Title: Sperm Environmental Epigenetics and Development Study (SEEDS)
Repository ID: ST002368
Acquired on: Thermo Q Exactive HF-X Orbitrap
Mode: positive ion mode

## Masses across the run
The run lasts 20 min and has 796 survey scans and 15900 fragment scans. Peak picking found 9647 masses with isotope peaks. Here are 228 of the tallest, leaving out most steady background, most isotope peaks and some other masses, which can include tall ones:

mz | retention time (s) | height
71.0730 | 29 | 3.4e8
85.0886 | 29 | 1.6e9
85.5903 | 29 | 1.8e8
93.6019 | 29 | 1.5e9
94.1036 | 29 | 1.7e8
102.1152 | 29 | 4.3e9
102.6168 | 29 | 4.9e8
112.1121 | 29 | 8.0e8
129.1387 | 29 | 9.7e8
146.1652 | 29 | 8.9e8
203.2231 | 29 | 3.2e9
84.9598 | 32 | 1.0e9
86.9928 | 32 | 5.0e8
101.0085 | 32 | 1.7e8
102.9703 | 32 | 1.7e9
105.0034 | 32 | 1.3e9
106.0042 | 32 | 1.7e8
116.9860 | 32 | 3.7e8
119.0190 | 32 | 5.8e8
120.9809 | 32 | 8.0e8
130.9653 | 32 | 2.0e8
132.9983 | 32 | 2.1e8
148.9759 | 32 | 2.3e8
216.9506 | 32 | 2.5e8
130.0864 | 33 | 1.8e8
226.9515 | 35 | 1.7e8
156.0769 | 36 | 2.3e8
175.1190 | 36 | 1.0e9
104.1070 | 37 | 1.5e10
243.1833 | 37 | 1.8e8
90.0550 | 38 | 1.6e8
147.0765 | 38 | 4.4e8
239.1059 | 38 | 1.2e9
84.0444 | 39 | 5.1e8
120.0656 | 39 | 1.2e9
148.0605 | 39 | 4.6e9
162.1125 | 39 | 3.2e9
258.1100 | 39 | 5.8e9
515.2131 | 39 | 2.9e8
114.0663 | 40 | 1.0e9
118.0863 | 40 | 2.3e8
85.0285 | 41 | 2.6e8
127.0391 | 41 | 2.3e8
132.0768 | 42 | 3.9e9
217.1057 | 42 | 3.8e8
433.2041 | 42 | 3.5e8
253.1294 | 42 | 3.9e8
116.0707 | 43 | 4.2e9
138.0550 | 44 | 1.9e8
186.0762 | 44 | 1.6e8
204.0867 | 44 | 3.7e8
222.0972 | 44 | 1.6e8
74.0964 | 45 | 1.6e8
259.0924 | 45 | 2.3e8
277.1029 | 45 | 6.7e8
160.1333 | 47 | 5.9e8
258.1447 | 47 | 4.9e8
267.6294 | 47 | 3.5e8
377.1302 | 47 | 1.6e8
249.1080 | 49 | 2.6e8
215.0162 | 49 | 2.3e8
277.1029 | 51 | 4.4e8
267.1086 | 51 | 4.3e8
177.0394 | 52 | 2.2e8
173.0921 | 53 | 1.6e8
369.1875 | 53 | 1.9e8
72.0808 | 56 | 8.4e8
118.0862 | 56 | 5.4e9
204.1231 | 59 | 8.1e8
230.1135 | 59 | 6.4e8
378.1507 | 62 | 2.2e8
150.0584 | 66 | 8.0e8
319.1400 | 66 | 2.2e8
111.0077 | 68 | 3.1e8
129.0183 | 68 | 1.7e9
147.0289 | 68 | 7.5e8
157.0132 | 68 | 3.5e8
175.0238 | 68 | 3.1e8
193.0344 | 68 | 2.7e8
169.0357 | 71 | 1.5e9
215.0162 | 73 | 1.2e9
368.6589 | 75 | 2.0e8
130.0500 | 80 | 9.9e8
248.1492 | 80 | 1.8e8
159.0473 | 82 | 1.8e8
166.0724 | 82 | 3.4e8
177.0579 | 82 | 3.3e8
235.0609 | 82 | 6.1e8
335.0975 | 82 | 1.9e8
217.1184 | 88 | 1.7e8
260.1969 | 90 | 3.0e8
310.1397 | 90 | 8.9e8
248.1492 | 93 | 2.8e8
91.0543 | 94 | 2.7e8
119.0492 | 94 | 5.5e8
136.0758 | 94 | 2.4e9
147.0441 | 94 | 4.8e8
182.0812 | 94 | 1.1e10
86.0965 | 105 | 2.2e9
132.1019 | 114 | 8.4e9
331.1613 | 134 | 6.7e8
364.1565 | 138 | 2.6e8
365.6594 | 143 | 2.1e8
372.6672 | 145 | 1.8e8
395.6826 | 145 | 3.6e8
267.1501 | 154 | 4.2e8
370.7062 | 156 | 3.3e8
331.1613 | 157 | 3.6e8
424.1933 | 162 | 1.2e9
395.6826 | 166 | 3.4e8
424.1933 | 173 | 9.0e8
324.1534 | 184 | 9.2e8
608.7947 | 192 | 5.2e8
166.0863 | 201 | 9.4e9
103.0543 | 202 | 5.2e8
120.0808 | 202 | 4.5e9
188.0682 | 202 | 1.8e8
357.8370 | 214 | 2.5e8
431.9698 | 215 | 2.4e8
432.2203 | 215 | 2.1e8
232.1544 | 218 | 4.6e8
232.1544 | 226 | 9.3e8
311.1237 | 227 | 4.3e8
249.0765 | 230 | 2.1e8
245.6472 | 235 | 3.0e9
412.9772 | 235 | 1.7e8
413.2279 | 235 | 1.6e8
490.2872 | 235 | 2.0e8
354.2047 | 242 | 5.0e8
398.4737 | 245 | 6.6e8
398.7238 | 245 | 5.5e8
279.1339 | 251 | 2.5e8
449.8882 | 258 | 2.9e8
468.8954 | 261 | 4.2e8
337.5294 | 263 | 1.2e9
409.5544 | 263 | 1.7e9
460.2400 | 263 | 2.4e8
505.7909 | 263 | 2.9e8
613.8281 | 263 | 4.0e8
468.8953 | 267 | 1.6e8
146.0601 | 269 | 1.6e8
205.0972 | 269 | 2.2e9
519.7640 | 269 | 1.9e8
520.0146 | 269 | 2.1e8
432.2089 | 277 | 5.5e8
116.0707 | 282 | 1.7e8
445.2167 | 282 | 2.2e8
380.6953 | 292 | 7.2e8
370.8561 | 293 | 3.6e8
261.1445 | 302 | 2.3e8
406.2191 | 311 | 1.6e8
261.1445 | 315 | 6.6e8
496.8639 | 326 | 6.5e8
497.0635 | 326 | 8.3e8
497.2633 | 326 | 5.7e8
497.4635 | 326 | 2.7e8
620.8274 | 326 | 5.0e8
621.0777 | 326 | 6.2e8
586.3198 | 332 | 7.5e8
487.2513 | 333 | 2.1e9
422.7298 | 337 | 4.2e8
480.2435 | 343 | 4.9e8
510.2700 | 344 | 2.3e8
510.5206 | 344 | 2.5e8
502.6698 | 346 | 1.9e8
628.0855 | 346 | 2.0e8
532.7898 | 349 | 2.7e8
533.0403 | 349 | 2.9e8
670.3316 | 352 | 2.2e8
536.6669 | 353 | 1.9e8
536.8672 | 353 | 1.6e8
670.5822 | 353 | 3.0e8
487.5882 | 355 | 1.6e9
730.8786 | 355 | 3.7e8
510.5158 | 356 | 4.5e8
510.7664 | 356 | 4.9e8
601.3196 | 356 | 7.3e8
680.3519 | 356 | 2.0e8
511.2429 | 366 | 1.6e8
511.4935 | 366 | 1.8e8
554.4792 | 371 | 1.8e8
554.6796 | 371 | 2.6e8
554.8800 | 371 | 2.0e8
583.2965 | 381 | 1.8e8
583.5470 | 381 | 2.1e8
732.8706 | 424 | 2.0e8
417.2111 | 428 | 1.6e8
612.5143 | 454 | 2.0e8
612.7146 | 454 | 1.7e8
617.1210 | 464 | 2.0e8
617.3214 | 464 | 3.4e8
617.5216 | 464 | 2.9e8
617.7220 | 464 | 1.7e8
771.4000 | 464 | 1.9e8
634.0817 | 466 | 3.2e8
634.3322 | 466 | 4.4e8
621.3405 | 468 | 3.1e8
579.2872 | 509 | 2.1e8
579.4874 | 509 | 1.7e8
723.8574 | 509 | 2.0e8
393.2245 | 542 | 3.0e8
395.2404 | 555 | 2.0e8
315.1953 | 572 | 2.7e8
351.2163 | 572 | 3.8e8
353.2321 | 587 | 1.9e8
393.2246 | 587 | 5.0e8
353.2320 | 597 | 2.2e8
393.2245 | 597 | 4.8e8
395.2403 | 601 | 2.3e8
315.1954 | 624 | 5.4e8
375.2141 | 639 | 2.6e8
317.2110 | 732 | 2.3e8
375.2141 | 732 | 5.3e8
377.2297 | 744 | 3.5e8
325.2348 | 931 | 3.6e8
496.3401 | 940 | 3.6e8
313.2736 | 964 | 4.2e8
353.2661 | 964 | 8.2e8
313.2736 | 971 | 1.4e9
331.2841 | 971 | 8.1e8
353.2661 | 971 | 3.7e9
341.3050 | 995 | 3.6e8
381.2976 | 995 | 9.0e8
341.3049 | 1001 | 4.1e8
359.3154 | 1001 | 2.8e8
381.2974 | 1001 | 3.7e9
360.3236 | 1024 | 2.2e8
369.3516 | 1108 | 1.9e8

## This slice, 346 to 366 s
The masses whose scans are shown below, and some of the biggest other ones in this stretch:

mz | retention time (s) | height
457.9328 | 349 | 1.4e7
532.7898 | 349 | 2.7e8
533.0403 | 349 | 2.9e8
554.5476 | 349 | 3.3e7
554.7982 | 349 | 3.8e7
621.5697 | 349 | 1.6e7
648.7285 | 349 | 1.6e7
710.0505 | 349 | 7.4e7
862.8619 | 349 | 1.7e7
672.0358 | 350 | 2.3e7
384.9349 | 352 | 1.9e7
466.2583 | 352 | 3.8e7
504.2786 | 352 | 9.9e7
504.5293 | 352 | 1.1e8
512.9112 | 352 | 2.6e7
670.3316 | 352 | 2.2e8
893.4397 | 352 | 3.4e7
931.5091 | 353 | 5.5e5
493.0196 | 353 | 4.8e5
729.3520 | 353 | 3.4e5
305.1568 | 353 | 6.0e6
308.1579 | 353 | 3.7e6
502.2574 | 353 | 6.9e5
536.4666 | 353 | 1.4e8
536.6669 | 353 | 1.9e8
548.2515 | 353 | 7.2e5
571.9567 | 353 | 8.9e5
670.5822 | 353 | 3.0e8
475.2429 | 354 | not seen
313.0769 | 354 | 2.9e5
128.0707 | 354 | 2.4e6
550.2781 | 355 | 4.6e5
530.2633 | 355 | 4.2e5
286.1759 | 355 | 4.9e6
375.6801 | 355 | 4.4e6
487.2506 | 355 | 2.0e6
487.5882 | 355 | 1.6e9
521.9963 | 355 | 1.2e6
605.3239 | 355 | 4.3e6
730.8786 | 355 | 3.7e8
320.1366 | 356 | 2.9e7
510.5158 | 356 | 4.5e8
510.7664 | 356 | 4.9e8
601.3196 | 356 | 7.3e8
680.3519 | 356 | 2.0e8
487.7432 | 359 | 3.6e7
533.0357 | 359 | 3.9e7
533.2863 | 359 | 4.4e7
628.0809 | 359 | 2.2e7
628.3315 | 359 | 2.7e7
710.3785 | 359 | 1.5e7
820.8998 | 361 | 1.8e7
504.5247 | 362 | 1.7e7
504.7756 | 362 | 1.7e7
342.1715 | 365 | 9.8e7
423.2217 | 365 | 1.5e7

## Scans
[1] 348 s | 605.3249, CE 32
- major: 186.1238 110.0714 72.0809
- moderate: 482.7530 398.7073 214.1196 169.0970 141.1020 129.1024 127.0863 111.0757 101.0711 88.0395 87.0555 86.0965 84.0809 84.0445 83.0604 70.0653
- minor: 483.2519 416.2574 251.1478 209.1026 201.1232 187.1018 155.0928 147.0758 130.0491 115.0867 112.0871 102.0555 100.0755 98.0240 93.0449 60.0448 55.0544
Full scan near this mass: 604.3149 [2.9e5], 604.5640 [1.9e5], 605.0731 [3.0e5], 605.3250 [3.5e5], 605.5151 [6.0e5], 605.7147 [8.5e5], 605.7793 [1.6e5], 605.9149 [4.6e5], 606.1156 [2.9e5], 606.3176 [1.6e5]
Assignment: Fragments with one fitting formula: 169.0970 C8H13N2O2+, 141.1020 C7H13N2O+, 129.1024 C6H13N2O+, 110.0714 C5H8N3+, 101.0711 C4H9N2O+, 88.0395 C3H6NO2+, 87.0555 C3H7N2O+, 86.0965 C5H12N+, 84.0809 C5H10N+, 84.0445 C4H6NO+, 83.0604 C4H7N2+, 72.0809 C4H10N+, 70.0653 C4H8N+. The spectrum may be mixed.

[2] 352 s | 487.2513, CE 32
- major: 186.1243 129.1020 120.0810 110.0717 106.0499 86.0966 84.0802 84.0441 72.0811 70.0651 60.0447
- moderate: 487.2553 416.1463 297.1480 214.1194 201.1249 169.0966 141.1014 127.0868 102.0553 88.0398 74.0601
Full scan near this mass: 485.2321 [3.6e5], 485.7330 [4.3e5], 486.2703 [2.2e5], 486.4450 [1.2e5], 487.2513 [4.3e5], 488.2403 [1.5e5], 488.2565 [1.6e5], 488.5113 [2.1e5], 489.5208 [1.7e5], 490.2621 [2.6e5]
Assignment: Tentative composition C20H35N6O8+. The call may need more than this one scan. Confidence 0.81.
Peaks: 487.2553: precursor; 214.1194: C9H16N3O3+; 186.1243: C8H16N3O2+; 169.0966: C8H13N2O2+; 129.1020: C6H13N2O+; 127.0868: C6H11N2O+; 120.0810: C8H10N+; 110.0717: C5H8N3+; 106.0499: C3H8NO3+; 102.0553: C4H8NO2+; 88.0398: C3H6NO2+; 86.0966: C5H12N+; 84.0802: C5H10N+; 84.0441: C4H6NO+; 74.0601: C3H8NO+; 72.0811: C4H10N+; 70.0651: C4H8N+; 60.0447: C2H6NO+
Chance of each structure for C20H34N6O8 [M+H]+: CC(NC(=O)C(N)CC(=O)O)C(=O)NCC(=O)N1CCCC1C(=O)NC(CCCCN)C(=O)O (in silico) 0.15; other 0.85

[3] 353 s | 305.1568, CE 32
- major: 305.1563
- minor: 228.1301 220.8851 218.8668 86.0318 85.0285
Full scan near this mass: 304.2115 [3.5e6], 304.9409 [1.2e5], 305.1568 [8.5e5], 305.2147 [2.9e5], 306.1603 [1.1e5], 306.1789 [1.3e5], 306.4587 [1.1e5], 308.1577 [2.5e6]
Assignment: Composition C12H26NaO7+; not identified further. Another ion of the same compound would help confirm this.

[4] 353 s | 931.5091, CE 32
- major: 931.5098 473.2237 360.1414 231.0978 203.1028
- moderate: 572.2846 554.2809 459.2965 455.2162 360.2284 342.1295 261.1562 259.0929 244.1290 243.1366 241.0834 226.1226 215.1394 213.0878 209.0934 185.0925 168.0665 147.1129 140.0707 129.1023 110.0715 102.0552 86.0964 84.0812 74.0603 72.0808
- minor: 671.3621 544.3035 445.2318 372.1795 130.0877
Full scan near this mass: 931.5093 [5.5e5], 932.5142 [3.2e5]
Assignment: Fragments with one fitting formula: 147.1129 C6H15N2O2+, 140.0707 C7H10NO2+, 129.1023 C6H13N2O+, 110.0715 C5H8N3+, 102.0552 C4H8NO2+, 86.0964 C5H12N+, 84.0812 C5H10N+, 74.0603 C3H8NO+, 72.0808 C4H10N+.

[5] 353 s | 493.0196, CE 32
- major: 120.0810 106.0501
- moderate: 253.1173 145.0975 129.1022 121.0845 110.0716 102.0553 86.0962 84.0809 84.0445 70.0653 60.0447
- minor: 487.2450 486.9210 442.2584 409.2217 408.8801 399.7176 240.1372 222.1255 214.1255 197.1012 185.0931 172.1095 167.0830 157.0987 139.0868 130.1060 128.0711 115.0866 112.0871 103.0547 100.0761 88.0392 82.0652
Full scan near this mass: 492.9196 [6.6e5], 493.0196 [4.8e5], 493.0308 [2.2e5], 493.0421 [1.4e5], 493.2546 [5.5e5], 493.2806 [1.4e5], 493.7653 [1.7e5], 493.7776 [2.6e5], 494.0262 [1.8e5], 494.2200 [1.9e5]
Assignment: Fragments with one fitting formula: 145.0975 C6H13N2O2+, 129.1022 C6H13N2O+, 120.0810 C8H10N+, 110.0716 C5H8N3+, 106.0501 C3H8NO3+, 102.0553 C4H8NO2+, 86.0962 C5H12N+, 84.0809 C5H10N+, 84.0445 C4H6NO+, 70.0653 C4H8N+, 60.0447 C2H6NO+. The spectrum may be mixed.

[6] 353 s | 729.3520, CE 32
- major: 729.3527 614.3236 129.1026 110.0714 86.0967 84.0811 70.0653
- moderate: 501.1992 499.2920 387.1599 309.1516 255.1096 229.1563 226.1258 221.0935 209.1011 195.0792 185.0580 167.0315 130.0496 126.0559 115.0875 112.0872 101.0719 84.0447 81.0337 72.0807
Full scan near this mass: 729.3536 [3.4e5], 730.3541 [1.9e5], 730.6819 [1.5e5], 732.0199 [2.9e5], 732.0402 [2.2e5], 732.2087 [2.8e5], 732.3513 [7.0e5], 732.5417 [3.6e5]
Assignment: Fragments with one fitting formula: 130.0496 C5H8NO3+, 129.1026 C6H13N2O+, 112.0872 C5H10N3+, 110.0714 C5H8N3+, 86.0967 C5H12N+, 84.0811 C5H10N+, 84.0447 C4H6NO+, 81.0337 C5H5O+, 72.0807 C4H10N+, 70.0653 C4H8N+.

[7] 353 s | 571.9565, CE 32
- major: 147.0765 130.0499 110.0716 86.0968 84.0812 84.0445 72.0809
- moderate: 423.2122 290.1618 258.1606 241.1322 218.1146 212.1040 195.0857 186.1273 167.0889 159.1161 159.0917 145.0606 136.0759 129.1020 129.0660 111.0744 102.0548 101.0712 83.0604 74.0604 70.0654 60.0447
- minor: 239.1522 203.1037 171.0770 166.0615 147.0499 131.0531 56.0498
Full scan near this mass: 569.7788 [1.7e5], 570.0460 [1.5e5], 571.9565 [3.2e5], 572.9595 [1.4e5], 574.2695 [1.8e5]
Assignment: Fragments with one fitting formula: 159.0917 C10H11N2+, 147.0765 C5H11N2O3+, 145.0606 C5H9N2O3+, 136.0759 C8H10NO+, 130.0499 C5H8NO3+, 129.1020 C6H13N2O+, 129.0660 C5H9N2O2+, 110.0716 C5H8N3+, 102.0548 C4H8NO2+, 101.0712 C4H9N2O+, 86.0968 C5H12N+, 84.0812 C5H10N+, 84.0445 C4H6NO+, 83.0604 C4H7N2+, 74.0604 C3H8NO+, 72.0809 C4H10N+, 70.0654 C4H8N+, 60.0447 C2H6NO+.

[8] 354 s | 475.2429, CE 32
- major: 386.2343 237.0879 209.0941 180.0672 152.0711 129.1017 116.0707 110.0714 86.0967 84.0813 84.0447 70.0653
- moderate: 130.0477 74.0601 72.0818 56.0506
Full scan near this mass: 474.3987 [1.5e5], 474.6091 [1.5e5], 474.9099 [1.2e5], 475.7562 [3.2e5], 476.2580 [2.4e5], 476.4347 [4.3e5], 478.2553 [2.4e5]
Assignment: Fragments with one fitting formula: 152.0711 C8H10NO2+, 116.0707 C5H10NO2+, 110.0714 C5H8N3+, 86.0967 C5H12N+, 84.0813 C5H10N+, 84.0447 C4H6NO+, 74.0601 C3H8NO+, 70.0653 C4H8N+.

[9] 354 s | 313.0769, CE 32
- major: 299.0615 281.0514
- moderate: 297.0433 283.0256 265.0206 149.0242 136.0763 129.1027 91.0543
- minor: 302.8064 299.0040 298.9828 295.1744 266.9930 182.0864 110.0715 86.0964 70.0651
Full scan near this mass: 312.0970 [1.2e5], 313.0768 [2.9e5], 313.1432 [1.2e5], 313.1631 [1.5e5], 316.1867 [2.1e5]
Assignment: Neutral losses: CH4O to 281.0514. Fragments with one fitting formula: 91.0543 C7H7+.

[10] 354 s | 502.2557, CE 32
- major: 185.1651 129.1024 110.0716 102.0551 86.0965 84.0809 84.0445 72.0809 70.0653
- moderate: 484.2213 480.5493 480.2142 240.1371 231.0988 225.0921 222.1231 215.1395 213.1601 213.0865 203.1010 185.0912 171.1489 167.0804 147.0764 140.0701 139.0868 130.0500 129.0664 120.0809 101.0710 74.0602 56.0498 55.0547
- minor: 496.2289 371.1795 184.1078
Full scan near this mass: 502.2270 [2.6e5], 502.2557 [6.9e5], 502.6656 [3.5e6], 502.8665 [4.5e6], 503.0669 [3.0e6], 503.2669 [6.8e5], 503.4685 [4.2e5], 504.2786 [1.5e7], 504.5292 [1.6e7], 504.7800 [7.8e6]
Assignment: Ranked ion formulas (unconfirmed): C27H32N7O3+ 0.11. Fragments with one fitting formula: 147.0764 C5H11N2O3+, 139.0868 C7H11N2O+, 130.0500 C5H8NO3+, 129.1024 C6H13N2O+, 129.0664 C5H9N2O2+, 120.0809 C8H10N+, 110.0716 C5H8N3+, 102.0551 C4H8NO2+, 101.0710 C4H9N2O+, 86.0965 C5H12N+, 84.0809 C5H10N+, 84.0445 C4H6NO+, 74.0602 C3H8NO+, 72.0809 C4H10N+, 70.0653 C4H8N+, 56.0498 C3H6N+, 55.0547 C4H7+. The spectrum may be mixed.

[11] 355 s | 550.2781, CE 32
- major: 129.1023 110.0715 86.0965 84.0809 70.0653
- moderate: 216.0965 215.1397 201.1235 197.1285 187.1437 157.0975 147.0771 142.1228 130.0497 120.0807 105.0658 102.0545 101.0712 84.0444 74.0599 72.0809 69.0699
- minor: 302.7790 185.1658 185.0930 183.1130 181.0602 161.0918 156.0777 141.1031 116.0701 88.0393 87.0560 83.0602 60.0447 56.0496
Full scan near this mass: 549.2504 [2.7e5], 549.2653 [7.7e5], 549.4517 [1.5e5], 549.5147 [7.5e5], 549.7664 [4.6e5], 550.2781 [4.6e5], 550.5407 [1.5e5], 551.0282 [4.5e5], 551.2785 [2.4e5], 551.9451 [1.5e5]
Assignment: Fragments with one fitting formula: 157.0975 C7H13N2O2+, 147.0771 C5H11N2O3+, 142.1228 C8H16NO+, 130.0497 C5H8NO3+, 129.1023 C6H13N2O+, 120.0807 C8H10N+, 110.0715 C5H8N3+, 105.0658 C3H9N2O2+, 102.0545 C4H8NO2+, 101.0712 C4H9N2O+, 86.0965 C5H12N+, 84.0809 C5H10N+, 84.0444 C4H6NO+, 74.0599 C3H8NO+, 72.0809 C4H10N+, 70.0653 C4H8N+, 69.0699 C5H9+. The spectrum may be mixed.

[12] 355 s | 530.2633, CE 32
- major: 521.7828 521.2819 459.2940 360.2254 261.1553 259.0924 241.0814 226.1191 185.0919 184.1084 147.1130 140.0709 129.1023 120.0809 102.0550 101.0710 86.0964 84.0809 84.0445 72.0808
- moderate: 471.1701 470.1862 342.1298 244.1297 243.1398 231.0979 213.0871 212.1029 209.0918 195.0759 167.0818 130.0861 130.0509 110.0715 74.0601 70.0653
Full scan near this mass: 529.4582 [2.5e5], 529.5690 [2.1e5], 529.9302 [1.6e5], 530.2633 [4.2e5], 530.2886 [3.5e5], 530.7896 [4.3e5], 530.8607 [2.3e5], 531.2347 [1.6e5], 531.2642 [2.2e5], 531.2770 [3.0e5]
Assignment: Fragments with one fitting formula: 167.0818 C8H11N2O2+, 147.1130 C6H15N2O2+, 140.0709 C7H10NO2+, 130.0861 C6H12NO2+, 129.1023 C6H13N2O+, 120.0809 C8H10N+, 110.0715 C5H8N3+, 102.0550 C4H8NO2+, 101.0710 C4H9N2O+, 86.0964 C5H12N+, 84.0809 C5H10N+, 84.0445 C4H6NO+, 74.0601 C3H8NO+, 72.0808 C4H10N+, 70.0653 C4H8N+. The spectrum may be mixed.

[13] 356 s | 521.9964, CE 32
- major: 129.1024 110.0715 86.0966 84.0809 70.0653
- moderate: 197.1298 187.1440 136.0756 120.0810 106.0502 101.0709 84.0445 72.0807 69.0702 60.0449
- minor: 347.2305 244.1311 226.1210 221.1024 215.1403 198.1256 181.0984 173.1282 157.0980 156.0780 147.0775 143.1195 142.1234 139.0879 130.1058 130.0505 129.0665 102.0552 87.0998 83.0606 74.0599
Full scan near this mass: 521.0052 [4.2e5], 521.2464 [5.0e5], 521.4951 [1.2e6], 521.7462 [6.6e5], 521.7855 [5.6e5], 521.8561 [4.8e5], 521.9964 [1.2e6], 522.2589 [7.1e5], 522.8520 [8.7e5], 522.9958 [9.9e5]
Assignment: Fragments with one fitting formula: 136.0756 C8H10NO+, 129.1024 C6H13N2O+, 120.0810 C8H10N+, 110.0715 C5H8N3+, 106.0502 C3H8NO3+, 101.0709 C4H9N2O+, 86.0966 C5H12N+, 84.0809 C5H10N+, 84.0445 C4H6NO+, 72.0807 C4H10N+, 70.0653 C4H8N+, 69.0702 C5H9+, 60.0449 C2H6NO+. The spectrum may be mixed.

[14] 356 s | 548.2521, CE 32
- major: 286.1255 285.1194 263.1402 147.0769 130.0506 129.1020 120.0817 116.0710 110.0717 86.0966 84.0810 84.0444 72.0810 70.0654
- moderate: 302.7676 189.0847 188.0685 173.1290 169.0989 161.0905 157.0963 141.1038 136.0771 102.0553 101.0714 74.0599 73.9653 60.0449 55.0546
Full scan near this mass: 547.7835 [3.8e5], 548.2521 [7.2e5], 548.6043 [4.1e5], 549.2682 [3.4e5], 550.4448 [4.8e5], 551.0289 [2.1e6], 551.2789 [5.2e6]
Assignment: Fragments with one fitting formula: 173.1290 C8H17N2O2+, 147.0769 C5H11N2O3+, 129.1020 C6H13N2O+, 116.0710 C5H10NO2+, 110.0717 C5H8N3+, 102.0553 C4H8NO2+, 101.0714 C4H9N2O+, 86.0966 C5H12N+, 84.0810 C5H10N+, 84.0444 C4H6NO+, 74.0599 C3H8NO+, 72.0810 C4H10N+, 70.0654 C4H8N+, 60.0449 C2H6NO+, 55.0546 C4H7+. The spectrum may be mixed.

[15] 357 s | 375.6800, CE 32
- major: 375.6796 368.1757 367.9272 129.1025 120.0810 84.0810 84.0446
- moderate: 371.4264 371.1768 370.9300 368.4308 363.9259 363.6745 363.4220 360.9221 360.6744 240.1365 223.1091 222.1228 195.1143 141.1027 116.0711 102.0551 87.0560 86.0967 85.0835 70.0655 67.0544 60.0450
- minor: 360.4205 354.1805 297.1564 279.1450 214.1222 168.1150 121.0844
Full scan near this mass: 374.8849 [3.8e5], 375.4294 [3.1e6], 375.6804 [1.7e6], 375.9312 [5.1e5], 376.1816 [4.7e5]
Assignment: Fragments with one fitting formula: 141.1027 C7H13N2O+, 129.1025 C6H13N2O+, 120.0810 C8H10N+, 116.0711 C5H10NO2+, 102.0551 C4H8NO2+, 87.0560 C3H7N2O+, 86.0967 C5H12N+, 84.0810 C5H10N+, 84.0446 C4H6NO+, 70.0655 C4H8N+, 67.0544 C5H7+, 60.0450 C2H6NO+. The spectrum may be mixed.

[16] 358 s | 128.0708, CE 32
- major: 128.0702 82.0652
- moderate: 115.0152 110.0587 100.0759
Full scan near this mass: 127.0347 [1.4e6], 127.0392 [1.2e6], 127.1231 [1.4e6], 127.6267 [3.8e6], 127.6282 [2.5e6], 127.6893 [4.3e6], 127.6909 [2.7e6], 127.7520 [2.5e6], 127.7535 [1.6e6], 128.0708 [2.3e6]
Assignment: C6H10NO2+; most likely C6H9NO2 as [M+H]+. No structure assigned. Confidence 0.74. The spectrum may be mixed.
Peaks: 128.0702: precursor; 100.0759: C5H10NO+; 82.0652: C5H8N+

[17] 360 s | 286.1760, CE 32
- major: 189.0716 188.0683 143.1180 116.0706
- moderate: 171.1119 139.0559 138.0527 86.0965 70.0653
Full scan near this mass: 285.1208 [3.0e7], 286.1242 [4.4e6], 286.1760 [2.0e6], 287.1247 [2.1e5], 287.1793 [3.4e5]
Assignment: C13H24N3O4+; most likely C13H23N3O4 as [M+H]+. No structure assigned. The spectrum may be mixed.

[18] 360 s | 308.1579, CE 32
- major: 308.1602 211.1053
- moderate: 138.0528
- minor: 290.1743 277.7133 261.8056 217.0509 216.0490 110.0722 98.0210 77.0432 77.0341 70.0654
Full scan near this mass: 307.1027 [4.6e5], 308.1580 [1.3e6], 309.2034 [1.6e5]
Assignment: Appears at about the same time as scan 17, and the two masses fit one molecule, C13H23N3O4, as [M+H]+ there and [M+Na]+ here. Without that clue: Ranked ion formulas (unconfirmed): C13H23N3NaO4+ 0.27. Fragments with one fitting formula: 70.0654 C4H8N+.

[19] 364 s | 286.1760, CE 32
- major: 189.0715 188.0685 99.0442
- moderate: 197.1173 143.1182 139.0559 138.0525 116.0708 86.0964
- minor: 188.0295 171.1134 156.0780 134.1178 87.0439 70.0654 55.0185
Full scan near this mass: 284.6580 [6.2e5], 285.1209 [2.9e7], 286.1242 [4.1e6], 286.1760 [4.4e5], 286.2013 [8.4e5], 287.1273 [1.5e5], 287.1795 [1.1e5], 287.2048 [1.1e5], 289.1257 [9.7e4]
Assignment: C13H24N3O4+; most likely C13H23N3O4 as [M+H]+. No structure assigned. The spectrum may be mixed.

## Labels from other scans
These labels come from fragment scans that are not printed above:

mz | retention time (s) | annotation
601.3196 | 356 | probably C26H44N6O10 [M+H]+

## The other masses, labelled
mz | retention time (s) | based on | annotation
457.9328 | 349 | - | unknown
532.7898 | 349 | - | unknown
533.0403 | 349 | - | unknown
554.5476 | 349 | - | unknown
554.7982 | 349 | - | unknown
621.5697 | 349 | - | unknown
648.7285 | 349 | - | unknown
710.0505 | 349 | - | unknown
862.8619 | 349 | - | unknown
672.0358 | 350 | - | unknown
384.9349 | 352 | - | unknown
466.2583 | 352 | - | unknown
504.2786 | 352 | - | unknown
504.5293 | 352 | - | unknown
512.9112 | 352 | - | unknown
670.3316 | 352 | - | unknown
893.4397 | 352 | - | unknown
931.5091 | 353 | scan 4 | unknown
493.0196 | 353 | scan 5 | unknown
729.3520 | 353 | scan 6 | unknown
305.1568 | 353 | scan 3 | probably C12H26NaO7+
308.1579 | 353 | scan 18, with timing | probably [M+Na]+ of the molecule that gives 286.1759 (C13H23N3O4)
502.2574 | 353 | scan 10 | unknown
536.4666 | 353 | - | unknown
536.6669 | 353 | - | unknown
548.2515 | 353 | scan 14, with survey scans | probably an isotope peak of 547.2509
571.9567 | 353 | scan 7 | unknown
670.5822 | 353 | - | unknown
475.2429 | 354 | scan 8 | unknown
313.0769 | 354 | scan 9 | unknown
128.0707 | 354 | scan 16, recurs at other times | probably C6H9NO2 [M+H]+ (the spectrum may be mixed) (perhaps background, or a peak's tail)
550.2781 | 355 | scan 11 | unknown
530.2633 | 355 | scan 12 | unknown
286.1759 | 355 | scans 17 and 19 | probably C13H23N3O4 [M+H]+ (the spectrum may be mixed)
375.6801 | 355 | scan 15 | unknown
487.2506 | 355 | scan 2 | tentatively C20H35N6O8+
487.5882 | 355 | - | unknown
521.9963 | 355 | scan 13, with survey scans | probably an isotope peak of 521.4949
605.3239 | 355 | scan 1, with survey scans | probably an isotope peak of 604.8229
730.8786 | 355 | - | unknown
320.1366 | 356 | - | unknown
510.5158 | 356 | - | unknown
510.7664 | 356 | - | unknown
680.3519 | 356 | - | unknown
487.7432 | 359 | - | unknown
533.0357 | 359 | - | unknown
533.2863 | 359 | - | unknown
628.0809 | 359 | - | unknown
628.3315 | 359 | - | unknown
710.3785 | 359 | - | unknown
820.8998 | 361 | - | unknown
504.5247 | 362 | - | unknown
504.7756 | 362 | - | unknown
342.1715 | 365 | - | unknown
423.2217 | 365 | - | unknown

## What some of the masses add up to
- At 355 s, 2 masses probably come from one molecule, C13H23N3O4: 286.1759 [M+H]+ and 308.1579 [M+Na]+.